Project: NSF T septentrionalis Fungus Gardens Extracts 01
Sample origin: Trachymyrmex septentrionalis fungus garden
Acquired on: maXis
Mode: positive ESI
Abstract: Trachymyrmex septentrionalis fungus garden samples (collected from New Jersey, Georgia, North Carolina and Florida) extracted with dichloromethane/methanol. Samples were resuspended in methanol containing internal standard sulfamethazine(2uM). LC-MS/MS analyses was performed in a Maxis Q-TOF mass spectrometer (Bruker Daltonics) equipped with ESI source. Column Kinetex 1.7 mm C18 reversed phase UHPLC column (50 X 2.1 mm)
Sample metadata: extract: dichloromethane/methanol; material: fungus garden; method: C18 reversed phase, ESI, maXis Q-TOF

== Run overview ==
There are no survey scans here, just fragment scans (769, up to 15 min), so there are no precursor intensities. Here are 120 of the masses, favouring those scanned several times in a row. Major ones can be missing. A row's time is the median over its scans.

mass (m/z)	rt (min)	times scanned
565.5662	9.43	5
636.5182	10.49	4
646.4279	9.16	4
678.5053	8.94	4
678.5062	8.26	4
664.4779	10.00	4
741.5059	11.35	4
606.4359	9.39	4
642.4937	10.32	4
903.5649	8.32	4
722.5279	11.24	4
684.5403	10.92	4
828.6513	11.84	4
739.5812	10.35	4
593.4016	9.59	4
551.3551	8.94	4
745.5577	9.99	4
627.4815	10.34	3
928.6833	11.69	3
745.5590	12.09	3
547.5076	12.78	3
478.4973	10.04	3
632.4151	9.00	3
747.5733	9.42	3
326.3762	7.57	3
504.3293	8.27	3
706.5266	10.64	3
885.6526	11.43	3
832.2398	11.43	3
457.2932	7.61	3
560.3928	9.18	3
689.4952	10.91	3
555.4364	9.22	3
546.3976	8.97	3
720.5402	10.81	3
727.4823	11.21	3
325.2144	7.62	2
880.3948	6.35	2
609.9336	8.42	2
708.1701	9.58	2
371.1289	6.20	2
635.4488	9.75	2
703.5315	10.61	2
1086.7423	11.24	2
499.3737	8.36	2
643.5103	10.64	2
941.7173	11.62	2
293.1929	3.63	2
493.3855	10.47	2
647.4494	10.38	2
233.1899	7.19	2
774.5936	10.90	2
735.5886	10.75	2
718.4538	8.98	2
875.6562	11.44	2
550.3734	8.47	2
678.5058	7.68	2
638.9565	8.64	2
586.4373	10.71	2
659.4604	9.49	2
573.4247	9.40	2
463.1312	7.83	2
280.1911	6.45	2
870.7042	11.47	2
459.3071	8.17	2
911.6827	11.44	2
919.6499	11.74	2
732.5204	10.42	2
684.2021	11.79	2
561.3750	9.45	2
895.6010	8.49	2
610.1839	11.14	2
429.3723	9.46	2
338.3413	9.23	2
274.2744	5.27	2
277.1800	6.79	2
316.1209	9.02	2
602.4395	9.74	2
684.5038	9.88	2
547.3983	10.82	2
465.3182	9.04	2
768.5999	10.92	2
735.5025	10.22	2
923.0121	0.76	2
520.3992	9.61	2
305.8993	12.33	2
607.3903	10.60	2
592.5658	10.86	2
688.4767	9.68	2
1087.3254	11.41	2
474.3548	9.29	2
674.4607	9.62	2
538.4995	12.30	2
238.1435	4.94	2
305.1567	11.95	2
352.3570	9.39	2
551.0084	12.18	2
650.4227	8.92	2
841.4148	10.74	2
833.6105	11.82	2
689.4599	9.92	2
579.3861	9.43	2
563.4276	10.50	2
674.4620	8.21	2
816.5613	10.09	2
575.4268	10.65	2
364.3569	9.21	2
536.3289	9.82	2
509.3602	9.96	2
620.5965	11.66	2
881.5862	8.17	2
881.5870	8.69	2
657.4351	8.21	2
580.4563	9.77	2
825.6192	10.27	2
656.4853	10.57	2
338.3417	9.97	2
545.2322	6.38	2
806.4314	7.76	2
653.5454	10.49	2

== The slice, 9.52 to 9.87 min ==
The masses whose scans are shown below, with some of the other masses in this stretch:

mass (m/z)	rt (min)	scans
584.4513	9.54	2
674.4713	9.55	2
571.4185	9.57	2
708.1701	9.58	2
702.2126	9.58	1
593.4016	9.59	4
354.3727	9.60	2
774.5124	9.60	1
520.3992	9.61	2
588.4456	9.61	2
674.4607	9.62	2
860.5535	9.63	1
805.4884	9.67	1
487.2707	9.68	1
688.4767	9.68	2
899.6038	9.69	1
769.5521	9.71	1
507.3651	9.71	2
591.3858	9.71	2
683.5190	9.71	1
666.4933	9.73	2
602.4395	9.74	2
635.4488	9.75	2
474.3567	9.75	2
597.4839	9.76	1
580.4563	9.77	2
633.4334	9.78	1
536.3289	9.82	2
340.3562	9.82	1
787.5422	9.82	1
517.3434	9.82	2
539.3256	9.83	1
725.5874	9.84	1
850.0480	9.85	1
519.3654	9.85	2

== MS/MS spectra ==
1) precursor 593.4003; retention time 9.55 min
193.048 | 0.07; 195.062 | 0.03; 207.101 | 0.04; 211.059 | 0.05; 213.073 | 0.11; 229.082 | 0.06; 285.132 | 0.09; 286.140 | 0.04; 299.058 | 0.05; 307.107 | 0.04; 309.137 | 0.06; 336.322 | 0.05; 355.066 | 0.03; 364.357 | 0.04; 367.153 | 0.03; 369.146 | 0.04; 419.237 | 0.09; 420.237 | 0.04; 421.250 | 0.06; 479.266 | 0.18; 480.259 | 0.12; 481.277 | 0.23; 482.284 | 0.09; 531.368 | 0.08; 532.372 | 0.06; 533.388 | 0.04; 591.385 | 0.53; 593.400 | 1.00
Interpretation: Ion formula probably C32H58NaO8+. This scan alone may not settle the call.

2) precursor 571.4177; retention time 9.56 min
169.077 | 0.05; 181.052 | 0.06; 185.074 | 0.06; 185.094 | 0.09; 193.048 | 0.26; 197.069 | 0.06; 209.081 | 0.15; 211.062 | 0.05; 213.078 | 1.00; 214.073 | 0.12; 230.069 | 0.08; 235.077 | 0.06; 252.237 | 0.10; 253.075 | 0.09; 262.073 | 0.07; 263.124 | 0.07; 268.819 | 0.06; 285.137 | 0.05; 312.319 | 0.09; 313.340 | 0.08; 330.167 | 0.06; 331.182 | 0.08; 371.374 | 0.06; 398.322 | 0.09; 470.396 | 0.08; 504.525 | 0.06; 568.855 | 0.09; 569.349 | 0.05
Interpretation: Ion formula probably C32H59O8+. This scan alone may not settle the call.

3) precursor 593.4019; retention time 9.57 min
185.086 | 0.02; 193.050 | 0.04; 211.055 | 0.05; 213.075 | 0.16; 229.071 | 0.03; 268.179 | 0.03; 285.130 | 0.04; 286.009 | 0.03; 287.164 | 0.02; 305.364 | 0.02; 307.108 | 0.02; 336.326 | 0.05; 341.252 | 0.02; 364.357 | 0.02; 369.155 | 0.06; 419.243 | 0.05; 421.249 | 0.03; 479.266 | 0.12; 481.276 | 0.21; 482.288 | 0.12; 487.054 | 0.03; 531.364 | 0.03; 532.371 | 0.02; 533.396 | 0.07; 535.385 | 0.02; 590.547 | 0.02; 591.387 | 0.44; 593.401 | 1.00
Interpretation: Ion formula probably C32H58NaO8+.

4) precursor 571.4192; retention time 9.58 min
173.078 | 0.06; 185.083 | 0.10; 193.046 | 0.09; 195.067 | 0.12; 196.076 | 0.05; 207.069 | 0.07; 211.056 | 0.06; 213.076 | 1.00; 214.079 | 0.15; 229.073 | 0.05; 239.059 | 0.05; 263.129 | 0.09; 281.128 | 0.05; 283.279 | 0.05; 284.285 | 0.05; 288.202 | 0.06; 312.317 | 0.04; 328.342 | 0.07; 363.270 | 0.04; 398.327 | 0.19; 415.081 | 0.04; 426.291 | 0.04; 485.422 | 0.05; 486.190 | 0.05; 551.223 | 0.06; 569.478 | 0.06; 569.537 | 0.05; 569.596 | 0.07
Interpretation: Ion formula probably C32H59O8+. This scan alone may not settle the call. Confidence 0.78.
Annotated peaks: m/z 213.076 C10H13O5+
Structure candidates for C32H58O8 [M+H]+, most likely first: tris(2-ethylhexyl) 2-acetyloxypropane-1,2,3-tricarboxylate, CCCCC(CC)COC(=O)CC(CC(=O)OCC(CC)CCCC)(OC(C)=O)C(=O)OCC(CC)CCCC, p=0.09; CCCCOC(=O)C(CCCC)(CCCC)C(O)(C(=O)OCCCC)C(CCCC)(C(C)=O)C(=O)OCCCC, p=0.03; other, p=0.88

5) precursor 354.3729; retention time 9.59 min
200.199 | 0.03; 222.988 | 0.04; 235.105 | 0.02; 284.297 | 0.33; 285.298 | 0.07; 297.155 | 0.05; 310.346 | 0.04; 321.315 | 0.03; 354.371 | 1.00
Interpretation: Likely formula C23H47NO ([M+H]+, ion C23H48NO+).

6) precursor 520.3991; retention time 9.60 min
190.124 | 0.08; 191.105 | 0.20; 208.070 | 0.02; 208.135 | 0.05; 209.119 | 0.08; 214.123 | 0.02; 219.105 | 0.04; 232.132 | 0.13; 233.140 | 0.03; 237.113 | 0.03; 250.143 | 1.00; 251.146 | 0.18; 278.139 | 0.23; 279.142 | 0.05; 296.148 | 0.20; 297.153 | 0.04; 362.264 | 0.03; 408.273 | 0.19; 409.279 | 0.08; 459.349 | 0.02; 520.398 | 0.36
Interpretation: Ion formula probably C31H54NO5+. This scan alone may not settle the call. Confidence 0.77.
Annotated peaks: m/z 191.105 C12H15O2+; m/z 250.143 C14H20NO3+; m/z 278.139 C15H20NO4+; m/z 296.148 C15H22NO5+; m/z 408.273 C23H38NO5+; m/z 520.398 C31H54NO5+ (precursor)

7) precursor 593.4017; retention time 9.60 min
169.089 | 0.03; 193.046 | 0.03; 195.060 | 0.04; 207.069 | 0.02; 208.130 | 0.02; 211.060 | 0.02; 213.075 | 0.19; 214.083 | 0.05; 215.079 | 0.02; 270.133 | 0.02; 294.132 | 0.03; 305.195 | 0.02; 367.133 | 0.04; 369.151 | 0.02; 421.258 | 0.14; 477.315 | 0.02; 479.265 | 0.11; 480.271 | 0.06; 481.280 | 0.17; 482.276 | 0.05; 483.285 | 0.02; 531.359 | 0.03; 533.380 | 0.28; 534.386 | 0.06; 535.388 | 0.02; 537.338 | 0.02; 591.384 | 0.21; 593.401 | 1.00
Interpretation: Tentatively tris(2-ethylhexyl) 2-acetyloxypropane-1,2,3-tricarboxylate, CCCCC(CC)COC(=O)CC(CC(=O)OCC(CC)CCCC)(OC(C)=O)C(=O)OCC(CC)CCCC (C32H58O8, [M+Na]+). Confidence 0.55.
Annotated peaks: m/z 211.060 C10H11O5+; m/z 213.075 C10H13O5+; m/z 214.083 C10H14O5+•; m/z 305.195 C15H29O6+; m/z 369.151 C16H26NaO8+; m/z 421.258 C22H38NaO6+; m/z 480.271 C24H41NaO8+•; m/z 533.380 C30H54NaO6+; m/z 537.338 C28H50NaO8+; m/z 593.401 C32H58NaO8+ (precursor)
Structure candidates for C32H58O8 [M+Na]+, most likely first: tris(2-ethylhexyl) 2-acetyloxypropane-1,2,3-tricarboxylate, CCCCC(CC)COC(=O)CC(CC(=O)OCC(CC)CCCC)(OC(C)=O)C(=O)OCC(CC)CCCC, p=0.55; CC(=O)OC(CC(=O)OCCCCCC(C)C)(CC(=O)OCCCCCC(C)C)C(=O)OCCCCCC(C)C, p=0.06; other, p=0.39

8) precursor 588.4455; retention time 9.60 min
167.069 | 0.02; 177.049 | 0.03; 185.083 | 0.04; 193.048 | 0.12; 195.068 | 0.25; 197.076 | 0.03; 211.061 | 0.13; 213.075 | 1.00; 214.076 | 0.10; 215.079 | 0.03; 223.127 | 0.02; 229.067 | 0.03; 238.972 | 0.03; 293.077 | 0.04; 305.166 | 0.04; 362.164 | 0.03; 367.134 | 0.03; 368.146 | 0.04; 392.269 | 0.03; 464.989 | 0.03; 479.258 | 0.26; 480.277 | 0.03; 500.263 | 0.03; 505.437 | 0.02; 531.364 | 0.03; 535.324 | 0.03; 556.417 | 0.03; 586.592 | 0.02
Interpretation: Appears at about the same time as scan 7, and together they fit one molecule, C32H58O8, as [M+Na]+ there and [M+NH4]+ here. So this ion is probably C32H62NO8+.
Annotated peaks: m/z 193.048 C10H9O4+; m/z 195.068 C13H9NO+•; m/z 211.061 C10H11O5+; m/z 213.075 C10H13O5+

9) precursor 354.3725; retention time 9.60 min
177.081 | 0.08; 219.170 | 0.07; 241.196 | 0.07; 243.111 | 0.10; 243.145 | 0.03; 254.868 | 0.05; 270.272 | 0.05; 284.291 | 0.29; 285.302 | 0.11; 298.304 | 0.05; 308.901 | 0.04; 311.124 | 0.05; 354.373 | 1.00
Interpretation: Ion formula probably C23H48NO+.

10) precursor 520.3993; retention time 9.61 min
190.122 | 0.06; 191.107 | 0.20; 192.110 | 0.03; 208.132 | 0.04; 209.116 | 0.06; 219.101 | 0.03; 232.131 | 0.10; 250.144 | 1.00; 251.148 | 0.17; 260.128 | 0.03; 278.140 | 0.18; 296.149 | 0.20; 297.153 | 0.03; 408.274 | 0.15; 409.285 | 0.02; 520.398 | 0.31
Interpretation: Ion formula probably C31H54NO5+. This scan alone may not settle the call. Confidence 0.77.
Annotated peaks: m/z 190.122 C12H16NO+; m/z 191.107 C12H15O2+; m/z 209.116 C12H17O3+; m/z 250.144 C14H20NO3+; m/z 278.140 C15H20NO4+; m/z 296.149 C15H22NO5+; m/z 408.274 C23H38NO5+; m/z 520.398 C31H54NO5+ (precursor)

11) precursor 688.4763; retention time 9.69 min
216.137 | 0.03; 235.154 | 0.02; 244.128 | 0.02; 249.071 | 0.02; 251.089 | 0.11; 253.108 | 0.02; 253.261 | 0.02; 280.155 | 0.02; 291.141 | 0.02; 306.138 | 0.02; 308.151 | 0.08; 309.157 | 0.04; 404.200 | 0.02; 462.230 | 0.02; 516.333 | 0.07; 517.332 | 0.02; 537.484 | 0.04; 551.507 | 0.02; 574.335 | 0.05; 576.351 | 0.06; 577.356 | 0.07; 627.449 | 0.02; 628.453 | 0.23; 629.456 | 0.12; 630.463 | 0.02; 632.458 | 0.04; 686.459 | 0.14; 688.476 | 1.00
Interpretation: Ion formula probably C38H67NNaO8+. This scan alone may not settle the call. Confidence 0.76.
Annotated peaks: m/z 216.137 C12H19NNaO+; m/z 235.154 C11H23O5+; m/z 251.089 C11H16NaO5+; m/z 253.108 C13H17O5+; m/z 280.155 C15H22NO4+; m/z 291.141 C11H24NaO7+; m/z 574.335 C30H49NNaO8+; m/z 576.351 C30H51NNaO8+; m/z 577.356 C30H52NNaO8+•; m/z 628.453 C36H63NNaO6+; m/z 688.476 C38H67NNaO8+ (precursor)

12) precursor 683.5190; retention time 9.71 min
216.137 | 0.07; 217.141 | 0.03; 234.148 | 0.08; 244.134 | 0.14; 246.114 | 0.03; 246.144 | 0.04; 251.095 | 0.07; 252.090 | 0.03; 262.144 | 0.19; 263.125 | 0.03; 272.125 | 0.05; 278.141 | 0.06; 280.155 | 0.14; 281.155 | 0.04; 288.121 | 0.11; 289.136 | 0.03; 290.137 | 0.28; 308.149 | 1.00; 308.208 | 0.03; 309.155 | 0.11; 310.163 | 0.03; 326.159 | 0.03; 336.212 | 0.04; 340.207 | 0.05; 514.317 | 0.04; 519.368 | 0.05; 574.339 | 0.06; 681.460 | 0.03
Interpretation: Ion formula probably C38H71N2O8+. Another ion of the same compound would help confirm this. Confidence 0.68.
Annotated peaks: m/z 216.137 C14H18NO+; m/z 234.148 C14H20NO2+; m/z 244.134 C15H18NO2+; m/z 262.144 C15H20NO3+; m/z 280.155 C15H22NO4+; m/z 288.121 C13H20O7+•; m/z 290.137 C16H20NO4+; m/z 308.149 C16H22NO5+

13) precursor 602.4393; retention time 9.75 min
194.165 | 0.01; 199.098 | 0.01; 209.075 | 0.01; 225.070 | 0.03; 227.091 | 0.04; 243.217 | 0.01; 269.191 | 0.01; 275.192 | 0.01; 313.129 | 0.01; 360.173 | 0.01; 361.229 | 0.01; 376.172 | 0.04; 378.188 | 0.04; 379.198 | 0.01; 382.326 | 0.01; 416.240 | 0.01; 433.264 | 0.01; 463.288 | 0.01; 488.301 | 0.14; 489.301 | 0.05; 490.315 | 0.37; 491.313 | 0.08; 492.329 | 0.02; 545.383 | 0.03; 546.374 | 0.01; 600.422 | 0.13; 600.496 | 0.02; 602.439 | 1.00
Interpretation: Ion formula probably C34H61NNaO6+. This scan alone may not settle the call. Confidence 0.80.
Annotated peaks: m/z 227.091 C11H15O5+; m/z 376.172 C18H27NNaO6+; m/z 378.188 C18H29NNaO6+; m/z 490.315 C26H45NNaO6+; m/z 602.439 C34H61NNaO6+ (precursor)

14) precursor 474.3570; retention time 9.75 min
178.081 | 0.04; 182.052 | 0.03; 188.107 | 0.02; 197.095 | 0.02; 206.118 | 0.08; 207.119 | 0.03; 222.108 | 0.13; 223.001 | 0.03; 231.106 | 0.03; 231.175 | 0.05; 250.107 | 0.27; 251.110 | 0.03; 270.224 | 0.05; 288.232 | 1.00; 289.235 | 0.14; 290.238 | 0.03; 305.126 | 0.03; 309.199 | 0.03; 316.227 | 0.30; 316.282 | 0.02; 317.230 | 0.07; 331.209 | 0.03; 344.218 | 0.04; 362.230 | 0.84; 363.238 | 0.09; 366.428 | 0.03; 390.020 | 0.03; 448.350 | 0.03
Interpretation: Ion formula probably C29H48NO4+. This scan alone may not settle the call. Confidence 0.81.
Annotated peaks: m/z 206.118 C12H16NO2+; m/z 231.175 C16H23O+; m/z 250.107 C13H16NO4+; m/z 288.232 C19H30NO+; m/z 316.227 C20H30NO2+

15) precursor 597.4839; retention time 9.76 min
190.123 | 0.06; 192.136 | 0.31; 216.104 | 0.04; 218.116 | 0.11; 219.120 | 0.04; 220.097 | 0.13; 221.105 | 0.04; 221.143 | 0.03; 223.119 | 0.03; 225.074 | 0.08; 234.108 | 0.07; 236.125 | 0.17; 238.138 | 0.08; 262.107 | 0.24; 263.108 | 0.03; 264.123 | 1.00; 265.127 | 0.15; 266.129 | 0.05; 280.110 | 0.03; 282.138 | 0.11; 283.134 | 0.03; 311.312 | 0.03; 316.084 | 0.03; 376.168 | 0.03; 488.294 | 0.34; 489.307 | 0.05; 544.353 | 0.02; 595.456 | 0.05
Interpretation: Ion formula probably C34H65N2O6+. Another ion of the same compound would help confirm this. Confidence 0.73.
Annotated peaks: m/z 190.123 C12H16NO+; m/z 220.097 C12H14NO3+; m/z 262.107 C14H16NO4+; m/z 264.123 C14H18NO4+

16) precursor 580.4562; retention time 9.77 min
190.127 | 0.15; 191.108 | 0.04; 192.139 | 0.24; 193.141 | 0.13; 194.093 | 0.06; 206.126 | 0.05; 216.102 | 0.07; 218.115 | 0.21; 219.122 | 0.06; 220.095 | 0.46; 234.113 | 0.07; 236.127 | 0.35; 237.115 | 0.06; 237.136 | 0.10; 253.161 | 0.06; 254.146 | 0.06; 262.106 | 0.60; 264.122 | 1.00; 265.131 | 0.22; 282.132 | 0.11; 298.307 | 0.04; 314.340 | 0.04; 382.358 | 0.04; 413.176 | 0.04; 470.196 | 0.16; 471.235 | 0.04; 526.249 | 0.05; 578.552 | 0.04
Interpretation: Ion formula probably C34H62NO6+. Another ion of the same compound would help confirm this. Confidence 0.75.
Annotated peaks: m/z 192.139 C12H18NO+; m/z 216.102 C13H14NO2+; m/z 219.122 C10H19O5+; m/z 234.113 C13H16NO3+; m/z 236.127 C13H18NO3+; m/z 237.136 C13H19NO3+•; m/z 264.122 C14H18NO4+; m/z 265.131 C14H19NO4+•; m/z 282.132 C14H20NO5+

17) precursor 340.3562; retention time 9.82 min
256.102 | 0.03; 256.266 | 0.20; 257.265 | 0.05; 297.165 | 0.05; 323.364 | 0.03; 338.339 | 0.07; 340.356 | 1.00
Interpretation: The ion is C22H46NO+. This scan alone may not settle the call.

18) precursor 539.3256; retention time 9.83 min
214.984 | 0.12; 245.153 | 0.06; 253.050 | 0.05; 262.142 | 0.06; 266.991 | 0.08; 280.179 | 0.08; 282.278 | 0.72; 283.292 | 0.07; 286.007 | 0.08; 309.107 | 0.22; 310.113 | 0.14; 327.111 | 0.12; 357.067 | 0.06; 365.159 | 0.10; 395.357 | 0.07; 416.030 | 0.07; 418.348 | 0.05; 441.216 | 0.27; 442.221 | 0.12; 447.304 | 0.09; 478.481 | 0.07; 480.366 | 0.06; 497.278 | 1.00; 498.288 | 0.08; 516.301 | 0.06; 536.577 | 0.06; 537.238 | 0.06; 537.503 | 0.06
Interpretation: The ion is C31H49NaO4P+. Another ion of the same compound would help confirm this.

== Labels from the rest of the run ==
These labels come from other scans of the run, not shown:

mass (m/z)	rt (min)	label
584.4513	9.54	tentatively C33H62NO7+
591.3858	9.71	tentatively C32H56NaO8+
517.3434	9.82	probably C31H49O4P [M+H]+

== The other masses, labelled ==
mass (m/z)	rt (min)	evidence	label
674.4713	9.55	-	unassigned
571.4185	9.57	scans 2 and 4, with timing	probably [M+H]+ of the molecule that gives 593.4016 (C32H58O8), usually a lab contaminant
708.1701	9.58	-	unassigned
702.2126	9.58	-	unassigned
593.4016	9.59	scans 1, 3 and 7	tentatively tris(2-ethylhexyl) 2-acetyloxypropane-1,2,3-tricarboxylate, C32H58O8 [M+Na]+, usually a lab contaminant
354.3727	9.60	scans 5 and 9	probably C23H47NO [M+H]+
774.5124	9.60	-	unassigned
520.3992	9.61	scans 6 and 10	tentatively C31H54NO5+
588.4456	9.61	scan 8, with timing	probably [M+NH4]+ of the molecule that gives 593.4016 (C32H58O8), usually a lab contaminant
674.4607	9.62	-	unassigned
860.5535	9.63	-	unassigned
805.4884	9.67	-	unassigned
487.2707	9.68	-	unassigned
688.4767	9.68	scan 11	tentatively C38H67NNaO8+
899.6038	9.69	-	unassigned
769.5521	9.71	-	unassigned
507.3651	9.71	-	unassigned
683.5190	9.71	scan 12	tentatively C38H71N2O8+
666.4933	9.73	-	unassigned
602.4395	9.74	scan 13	tentatively C34H61NNaO6+
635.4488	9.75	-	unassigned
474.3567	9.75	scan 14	tentatively C29H48NO4+
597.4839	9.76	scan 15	tentatively C34H65N2O6+
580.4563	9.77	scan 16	tentatively C34H62NO6+
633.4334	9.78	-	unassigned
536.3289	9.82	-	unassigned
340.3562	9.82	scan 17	probably C22H46NO+
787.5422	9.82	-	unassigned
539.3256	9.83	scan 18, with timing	probably [M+Na]+ of the molecule that gives 517.3434 (C31H49O4P)
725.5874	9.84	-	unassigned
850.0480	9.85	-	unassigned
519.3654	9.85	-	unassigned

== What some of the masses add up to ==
- At 9.59 min, 3 masses probably come from one molecule, tentatively tris(2-ethylhexyl) 2-acetyloxypropane-1,2,3-tricarboxylate (C32H58O8), usually a lab contaminant: 593.4016 [M+Na]+, 571.4185 [M+H]+ and 588.4456 [M+NH4]+.
- At 9.82 min, 2 masses probably come from one molecule, C31H49O4P: 517.3434 [M+H]+ and 539.3256 [M+Na]+.